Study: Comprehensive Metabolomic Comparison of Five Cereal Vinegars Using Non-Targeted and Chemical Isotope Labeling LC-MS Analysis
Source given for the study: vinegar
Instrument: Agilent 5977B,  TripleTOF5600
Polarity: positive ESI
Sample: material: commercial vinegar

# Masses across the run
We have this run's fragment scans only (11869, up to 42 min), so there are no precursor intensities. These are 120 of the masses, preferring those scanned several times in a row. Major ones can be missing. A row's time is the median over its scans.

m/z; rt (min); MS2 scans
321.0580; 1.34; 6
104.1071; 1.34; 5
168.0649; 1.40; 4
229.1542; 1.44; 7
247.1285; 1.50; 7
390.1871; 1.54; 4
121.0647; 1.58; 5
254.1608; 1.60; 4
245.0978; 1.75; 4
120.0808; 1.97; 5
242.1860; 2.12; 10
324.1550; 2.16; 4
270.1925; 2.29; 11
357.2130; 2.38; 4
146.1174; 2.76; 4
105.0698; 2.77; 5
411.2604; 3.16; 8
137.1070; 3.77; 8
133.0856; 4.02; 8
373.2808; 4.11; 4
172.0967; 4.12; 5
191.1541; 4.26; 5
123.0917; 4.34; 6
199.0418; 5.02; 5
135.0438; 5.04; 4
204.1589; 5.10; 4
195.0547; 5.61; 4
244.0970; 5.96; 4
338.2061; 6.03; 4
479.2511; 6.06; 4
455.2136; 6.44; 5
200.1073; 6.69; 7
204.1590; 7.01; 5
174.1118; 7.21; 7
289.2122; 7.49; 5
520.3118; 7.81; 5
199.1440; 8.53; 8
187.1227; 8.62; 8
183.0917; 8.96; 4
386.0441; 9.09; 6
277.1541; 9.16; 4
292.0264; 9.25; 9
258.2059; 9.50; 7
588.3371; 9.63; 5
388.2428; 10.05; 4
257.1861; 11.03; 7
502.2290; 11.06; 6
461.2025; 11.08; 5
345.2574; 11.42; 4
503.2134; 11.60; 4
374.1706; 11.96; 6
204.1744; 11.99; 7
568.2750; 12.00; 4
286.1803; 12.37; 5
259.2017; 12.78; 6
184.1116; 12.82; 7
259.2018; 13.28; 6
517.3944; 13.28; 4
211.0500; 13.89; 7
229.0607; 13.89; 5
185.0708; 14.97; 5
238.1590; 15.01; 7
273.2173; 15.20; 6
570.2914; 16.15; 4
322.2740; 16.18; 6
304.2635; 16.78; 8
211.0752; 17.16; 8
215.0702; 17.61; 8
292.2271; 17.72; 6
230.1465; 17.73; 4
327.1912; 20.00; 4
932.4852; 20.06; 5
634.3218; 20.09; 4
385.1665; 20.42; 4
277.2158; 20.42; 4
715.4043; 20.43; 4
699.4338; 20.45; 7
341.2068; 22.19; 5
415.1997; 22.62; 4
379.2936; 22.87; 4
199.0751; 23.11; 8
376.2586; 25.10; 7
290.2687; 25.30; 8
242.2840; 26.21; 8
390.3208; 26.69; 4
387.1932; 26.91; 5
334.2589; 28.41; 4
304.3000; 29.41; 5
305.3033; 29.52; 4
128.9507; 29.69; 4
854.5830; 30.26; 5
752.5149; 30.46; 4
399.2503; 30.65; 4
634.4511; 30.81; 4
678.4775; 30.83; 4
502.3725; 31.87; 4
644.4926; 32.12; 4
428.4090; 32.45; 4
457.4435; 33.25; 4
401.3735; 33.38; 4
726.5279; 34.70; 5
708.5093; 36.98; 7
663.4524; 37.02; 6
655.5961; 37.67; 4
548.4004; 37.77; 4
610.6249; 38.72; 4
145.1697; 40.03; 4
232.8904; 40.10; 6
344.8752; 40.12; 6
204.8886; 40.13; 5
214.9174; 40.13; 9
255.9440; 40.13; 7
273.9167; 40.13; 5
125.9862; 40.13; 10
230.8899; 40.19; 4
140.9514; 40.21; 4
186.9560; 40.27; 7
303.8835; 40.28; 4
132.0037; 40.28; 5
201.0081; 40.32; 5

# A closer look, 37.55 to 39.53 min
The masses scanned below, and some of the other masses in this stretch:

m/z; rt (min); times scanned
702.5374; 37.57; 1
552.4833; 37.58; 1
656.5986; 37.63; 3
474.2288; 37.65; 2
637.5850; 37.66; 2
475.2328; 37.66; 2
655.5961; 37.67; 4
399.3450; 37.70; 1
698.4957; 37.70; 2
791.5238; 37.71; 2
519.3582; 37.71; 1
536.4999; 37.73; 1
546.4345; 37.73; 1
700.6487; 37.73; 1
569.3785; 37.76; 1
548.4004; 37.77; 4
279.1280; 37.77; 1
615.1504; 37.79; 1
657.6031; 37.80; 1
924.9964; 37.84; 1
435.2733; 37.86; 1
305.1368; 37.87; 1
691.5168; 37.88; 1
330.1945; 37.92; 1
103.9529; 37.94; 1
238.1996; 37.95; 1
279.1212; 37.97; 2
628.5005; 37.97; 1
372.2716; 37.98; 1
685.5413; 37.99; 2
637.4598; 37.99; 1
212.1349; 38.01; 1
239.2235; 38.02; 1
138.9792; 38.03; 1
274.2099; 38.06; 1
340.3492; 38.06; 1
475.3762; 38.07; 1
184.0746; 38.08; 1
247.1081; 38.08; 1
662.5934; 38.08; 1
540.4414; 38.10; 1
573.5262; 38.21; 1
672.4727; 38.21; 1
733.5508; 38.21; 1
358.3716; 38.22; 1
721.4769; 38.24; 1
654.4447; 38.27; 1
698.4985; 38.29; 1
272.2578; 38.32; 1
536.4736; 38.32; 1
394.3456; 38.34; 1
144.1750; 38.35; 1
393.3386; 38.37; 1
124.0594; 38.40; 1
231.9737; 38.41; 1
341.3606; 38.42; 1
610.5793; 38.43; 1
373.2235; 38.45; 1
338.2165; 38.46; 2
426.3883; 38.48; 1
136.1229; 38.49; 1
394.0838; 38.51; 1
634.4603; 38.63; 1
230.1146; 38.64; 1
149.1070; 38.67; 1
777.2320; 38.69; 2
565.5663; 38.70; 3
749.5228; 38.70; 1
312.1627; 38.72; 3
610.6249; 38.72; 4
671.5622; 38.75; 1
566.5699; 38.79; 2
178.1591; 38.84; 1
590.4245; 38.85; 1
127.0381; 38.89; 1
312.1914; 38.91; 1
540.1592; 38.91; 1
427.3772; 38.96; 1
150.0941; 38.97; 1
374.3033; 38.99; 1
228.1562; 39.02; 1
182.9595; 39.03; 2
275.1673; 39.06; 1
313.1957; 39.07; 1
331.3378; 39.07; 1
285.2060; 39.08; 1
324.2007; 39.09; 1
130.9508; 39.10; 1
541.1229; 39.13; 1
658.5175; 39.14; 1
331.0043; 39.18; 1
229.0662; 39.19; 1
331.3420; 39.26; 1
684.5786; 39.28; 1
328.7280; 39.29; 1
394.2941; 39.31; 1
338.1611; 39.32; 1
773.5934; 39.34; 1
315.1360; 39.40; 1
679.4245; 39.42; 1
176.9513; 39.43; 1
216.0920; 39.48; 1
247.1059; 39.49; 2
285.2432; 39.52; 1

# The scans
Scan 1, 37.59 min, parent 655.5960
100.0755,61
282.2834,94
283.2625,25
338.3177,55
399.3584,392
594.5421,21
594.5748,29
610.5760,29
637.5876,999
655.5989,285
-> C39H79N2O5+; most likely C39H78N2O5 as [M+H]+. No structure assigned. Likely class: Fatty Acyls.
Structure candidates for C39H78N2O5 [M+H]+, most likely first:
  CCCCCCCCCCCCCCCC(=O)N(CCO)CC(O)CN(CCO)C(=O)CCCCCCCCCCCCCCC: 0.47
  CCCCCCCCCCCCCCCC(=O)N(CCO)C(C(C)O)N(CCO)C(=O)CCCCCCCCCCCCCCC: 0.13
  other: 0.40
Peak assignments:
  m/z 100.0755 C5H10NO+
  m/z 399.3584 C23H47N2O3+
  m/z 637.5876 C39H77N2O4+ (loss of H2O)
  m/z 655.5989 precursor

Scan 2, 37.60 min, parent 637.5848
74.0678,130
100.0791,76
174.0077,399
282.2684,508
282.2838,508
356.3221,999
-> Best ion formula, uncertain: C39H77N2O4+. This ion alone may not settle the call.

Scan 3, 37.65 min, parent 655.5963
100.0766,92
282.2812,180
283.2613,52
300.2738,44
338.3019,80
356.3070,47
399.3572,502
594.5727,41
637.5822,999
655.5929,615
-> C39H79N2O5+; most likely C39H78N2O5 as [M+H]+. No structure assigned.

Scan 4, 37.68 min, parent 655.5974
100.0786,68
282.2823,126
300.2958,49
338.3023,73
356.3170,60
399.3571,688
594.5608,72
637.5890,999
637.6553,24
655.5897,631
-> Losses from the precursor: H2O to 637.5890. Tentative formulas, best first: C39H79N2O5+, score 0.77. Top candidate: [M+H]+ of C39H78N2O5. If C39H79N2O5+: fragment formulas: 637.5890 C39H77N2O4+, 399.3571 C23H47N2O3+, 356.3170 C21H42NO3+.

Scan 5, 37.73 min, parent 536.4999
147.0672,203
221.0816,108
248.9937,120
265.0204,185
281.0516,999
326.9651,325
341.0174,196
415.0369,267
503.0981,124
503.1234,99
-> Reads as siloxane background ion.

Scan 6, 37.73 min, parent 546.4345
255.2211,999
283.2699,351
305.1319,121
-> Best ion formula, uncertain: C30H60NO7+.

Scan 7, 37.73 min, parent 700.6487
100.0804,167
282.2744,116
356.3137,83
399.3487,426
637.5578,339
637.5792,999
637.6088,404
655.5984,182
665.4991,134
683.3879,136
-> Tentative formulas, best first: C42H86NO6+, score 0.18.

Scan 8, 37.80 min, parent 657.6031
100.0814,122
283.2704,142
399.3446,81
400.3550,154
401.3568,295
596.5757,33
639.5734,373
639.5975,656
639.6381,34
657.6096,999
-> Composition C39H79N2O5+; not identified further. The selected precursor is its M+2 isotope peak.

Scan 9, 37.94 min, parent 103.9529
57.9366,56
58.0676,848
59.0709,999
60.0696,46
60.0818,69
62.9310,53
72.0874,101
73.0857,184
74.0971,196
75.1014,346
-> Not annotated.

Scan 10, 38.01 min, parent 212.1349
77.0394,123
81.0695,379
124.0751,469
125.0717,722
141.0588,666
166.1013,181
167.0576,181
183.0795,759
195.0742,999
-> Unknown.

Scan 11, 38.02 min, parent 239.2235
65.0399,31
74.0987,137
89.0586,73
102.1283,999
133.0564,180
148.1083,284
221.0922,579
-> Low-mass fragments fit 102.1283 C6H16N+.

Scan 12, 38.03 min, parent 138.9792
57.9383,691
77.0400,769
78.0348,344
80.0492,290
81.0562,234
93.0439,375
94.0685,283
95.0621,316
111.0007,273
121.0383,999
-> Unassigned.

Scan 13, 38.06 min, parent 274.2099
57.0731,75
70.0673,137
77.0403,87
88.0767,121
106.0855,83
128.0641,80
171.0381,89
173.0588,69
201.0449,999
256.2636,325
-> Low-mass fragments fit 106.0855 C4H12NO2+.

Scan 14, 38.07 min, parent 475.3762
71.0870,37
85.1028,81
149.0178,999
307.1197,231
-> Best ion formula, uncertain: C30H51O4+.

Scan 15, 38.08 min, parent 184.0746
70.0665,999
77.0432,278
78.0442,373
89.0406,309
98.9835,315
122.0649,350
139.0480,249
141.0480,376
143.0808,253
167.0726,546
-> Best ion formula, uncertain: C12H10NO+.

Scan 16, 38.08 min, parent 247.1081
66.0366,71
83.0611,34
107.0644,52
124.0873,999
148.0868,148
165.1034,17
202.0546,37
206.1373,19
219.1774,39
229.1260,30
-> Tentative formulas, best first: C13H15N2O3+, score 0.35.

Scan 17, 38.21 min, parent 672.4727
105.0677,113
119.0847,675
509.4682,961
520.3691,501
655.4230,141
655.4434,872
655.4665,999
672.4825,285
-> Tentative formulas, best first: C42H62N3O4+, score 0.22.

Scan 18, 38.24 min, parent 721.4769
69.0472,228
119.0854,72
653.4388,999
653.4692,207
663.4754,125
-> Low-mass fragments fit 119.0854 C9H11+. Tentative formulas, best first: C41H70O8P+, score 0.13.

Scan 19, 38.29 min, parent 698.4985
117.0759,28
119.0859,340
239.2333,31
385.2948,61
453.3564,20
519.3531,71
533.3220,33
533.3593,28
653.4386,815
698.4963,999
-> Losses from the precursor: C2H7N to 653.4386. Low-mass fragments fit 119.0859 C9H11+.

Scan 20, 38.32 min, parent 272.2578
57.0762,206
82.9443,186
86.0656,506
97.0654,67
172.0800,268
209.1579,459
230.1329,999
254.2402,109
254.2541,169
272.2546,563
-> Best ion formula, uncertain: C16H34NO2+.

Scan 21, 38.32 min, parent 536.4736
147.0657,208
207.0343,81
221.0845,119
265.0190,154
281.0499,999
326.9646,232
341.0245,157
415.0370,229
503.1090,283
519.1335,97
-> Reads as siloxane background ion.

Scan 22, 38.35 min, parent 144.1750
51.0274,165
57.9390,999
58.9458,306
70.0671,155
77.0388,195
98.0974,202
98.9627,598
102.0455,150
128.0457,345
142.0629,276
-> Not annotated.

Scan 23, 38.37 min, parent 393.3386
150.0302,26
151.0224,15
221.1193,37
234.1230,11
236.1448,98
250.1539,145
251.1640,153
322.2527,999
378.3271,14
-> Tentative formulas, best first: C25H45O3+, score 0.29.

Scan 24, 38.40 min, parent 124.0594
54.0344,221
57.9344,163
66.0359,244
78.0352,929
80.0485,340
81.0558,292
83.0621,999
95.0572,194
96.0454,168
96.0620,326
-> Unknown.

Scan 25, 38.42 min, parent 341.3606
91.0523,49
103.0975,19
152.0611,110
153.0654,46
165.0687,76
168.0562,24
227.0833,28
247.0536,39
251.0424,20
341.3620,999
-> Low-mass fragments fit 103.0975 C3H11N4+.

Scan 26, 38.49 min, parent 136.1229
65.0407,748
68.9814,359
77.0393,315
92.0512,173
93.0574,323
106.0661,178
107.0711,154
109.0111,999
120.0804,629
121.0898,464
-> No annotation.

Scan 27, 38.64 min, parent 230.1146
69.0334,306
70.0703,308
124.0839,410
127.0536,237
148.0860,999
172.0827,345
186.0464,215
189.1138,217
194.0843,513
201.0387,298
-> Not annotated.

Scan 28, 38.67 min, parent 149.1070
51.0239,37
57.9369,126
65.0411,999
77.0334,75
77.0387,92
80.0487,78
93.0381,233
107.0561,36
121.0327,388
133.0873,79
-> Best ion formula, uncertain: C9H13N2+. This spectrum alone may not be enough to confirm it. Much of the strong signal is not assigned to this ion.

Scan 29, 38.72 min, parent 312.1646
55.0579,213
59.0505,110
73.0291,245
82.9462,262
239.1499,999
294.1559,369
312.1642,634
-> Level 4: C12H25NO8 | [M+H]+.
Peak assignments:
  m/z 59.0505 C3H7O+
  m/z 73.0291 C3H5O2+
  m/z 239.1499 C10H23O6+ (loss of C2H3NO2)
  m/z 294.1559 C12H24NO7+ (loss of H2O)
  m/z 312.1642 precursor

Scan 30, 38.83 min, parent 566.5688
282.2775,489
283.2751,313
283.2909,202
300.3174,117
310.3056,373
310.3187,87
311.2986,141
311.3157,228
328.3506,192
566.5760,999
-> Composition C36H73N2O2+; not identified further. The selected precursor is its M+1 isotope peak.

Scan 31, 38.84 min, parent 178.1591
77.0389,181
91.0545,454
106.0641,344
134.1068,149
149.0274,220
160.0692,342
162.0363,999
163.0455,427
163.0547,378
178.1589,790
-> Low-mass fragments fit 91.0545 C7H7+, 77.0389 C6H5+. Often a marker: 91.0545 (benzyl or tropylium); isomers are possible.

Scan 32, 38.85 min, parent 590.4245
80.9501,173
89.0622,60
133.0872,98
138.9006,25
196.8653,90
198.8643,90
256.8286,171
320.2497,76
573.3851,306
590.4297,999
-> Best ion formula, uncertain: C31H60NO9+.

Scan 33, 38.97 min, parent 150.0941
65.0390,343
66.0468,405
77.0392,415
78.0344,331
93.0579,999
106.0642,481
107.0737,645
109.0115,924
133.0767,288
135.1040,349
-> No annotation.

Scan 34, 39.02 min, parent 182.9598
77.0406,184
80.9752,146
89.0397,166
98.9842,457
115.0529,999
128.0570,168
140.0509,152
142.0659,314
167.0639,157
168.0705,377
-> Unassigned.

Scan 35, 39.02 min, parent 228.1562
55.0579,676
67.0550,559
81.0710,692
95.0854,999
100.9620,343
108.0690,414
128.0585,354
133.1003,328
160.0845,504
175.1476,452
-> Unassigned.

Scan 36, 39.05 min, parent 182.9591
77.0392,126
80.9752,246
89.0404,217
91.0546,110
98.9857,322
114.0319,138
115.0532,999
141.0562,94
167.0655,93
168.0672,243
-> No annotation.

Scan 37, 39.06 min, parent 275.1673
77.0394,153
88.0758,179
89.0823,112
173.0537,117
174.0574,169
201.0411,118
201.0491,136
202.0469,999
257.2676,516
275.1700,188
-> Low-mass fragments fit 88.0758 C4H10NO+.

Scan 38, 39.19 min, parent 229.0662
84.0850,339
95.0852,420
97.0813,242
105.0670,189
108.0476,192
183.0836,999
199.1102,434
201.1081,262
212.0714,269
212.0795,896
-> Unassigned.

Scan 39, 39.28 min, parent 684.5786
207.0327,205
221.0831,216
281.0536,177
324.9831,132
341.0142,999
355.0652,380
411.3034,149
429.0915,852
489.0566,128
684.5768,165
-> Reads as siloxane background ion.

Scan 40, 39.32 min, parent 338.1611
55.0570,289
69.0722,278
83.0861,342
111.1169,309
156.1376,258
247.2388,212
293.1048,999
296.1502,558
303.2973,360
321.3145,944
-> Losses from the precursor: C2H2O to 296.1502, C2H7N to 293.1048. Low-mass fragments fit 111.1169 C8H15+, 83.0861 C6H11+.

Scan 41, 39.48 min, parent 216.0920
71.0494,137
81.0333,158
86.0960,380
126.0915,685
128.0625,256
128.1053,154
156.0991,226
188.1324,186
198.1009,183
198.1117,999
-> Not annotated.

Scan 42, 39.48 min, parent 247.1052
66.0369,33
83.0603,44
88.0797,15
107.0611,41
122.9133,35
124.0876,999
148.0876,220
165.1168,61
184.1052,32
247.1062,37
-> Tentative formulas, best first: C11H14F3N2O+, score 0.33.

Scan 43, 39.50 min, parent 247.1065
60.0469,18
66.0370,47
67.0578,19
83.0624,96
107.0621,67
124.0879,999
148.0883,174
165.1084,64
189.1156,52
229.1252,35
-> Tentative formulas, best first: C13H15N2O3+, score 0.56. Top candidate: [M+H]+ of C13H14N2O3.

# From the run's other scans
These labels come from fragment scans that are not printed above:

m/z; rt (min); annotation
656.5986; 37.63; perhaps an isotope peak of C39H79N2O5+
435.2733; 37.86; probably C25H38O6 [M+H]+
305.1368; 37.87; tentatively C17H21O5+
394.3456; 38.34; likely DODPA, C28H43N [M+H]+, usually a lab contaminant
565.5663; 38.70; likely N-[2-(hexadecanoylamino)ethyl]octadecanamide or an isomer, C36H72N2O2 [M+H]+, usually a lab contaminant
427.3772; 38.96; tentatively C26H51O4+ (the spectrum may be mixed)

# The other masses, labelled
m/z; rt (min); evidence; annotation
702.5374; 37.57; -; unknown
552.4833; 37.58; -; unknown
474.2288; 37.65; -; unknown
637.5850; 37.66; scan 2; tentatively C39H77N2O4+
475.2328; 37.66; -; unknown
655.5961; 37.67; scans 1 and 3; probably C39H78N2O5 [M+H]+
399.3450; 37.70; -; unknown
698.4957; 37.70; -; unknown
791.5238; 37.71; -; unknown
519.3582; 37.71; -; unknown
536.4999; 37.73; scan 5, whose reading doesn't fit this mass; unknown
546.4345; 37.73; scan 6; tentatively C30H60NO7+
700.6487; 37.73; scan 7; unknown
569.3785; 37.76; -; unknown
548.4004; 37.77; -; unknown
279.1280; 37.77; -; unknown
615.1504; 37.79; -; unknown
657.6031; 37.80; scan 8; perhaps an isotope peak of C39H79N2O5+
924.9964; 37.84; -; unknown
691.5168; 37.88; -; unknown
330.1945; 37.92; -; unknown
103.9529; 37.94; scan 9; unknown
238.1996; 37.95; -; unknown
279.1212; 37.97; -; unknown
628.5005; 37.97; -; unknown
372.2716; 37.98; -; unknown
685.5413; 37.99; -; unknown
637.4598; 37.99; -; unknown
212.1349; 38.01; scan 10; unknown
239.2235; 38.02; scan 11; unknown
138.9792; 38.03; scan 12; unknown
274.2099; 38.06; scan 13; unknown
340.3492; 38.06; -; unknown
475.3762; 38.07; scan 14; tentatively C30H51O4+
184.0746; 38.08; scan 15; tentatively C12H10NO+
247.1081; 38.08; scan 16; unknown
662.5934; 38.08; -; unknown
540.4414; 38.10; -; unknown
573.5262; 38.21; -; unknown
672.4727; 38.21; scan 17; unknown
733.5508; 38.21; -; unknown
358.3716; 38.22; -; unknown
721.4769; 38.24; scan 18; unknown
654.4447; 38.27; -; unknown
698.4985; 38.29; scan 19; unknown
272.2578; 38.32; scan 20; tentatively C16H34NO2+
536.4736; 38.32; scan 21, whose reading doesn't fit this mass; unknown
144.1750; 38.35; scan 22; unknown
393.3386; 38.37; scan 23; unknown
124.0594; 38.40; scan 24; unknown
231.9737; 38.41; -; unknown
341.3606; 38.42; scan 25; unknown
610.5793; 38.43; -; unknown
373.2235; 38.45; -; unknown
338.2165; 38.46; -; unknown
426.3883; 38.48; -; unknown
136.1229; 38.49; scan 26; unknown
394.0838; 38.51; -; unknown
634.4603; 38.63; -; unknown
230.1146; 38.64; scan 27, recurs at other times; unknown (perhaps background, or a peak's tail)
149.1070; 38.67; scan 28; tentatively C9H13N2+ (the spectrum may be mixed)
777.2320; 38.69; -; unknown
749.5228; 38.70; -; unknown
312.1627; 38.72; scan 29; probably C12H25NO8 [M+H]+
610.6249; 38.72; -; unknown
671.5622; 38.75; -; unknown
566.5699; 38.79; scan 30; perhaps an isotope peak of C36H73N2O2+
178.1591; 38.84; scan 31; unknown
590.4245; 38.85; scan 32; tentatively C31H60NO9+
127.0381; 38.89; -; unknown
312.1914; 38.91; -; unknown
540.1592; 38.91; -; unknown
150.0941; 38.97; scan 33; unknown
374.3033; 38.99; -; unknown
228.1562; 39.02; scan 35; unknown
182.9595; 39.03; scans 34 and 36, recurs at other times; unknown (perhaps background, or a peak's tail)
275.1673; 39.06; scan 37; unknown
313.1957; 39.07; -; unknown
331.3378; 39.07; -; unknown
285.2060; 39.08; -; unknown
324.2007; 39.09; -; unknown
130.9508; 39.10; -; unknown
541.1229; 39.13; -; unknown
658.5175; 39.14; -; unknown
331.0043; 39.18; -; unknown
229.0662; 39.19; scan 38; unknown
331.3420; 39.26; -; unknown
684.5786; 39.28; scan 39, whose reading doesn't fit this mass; unknown
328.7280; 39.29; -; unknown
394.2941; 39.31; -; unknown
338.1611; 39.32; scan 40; unknown
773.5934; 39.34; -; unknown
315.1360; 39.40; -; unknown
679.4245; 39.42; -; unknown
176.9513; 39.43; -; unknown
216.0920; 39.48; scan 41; unknown
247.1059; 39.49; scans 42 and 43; unknown
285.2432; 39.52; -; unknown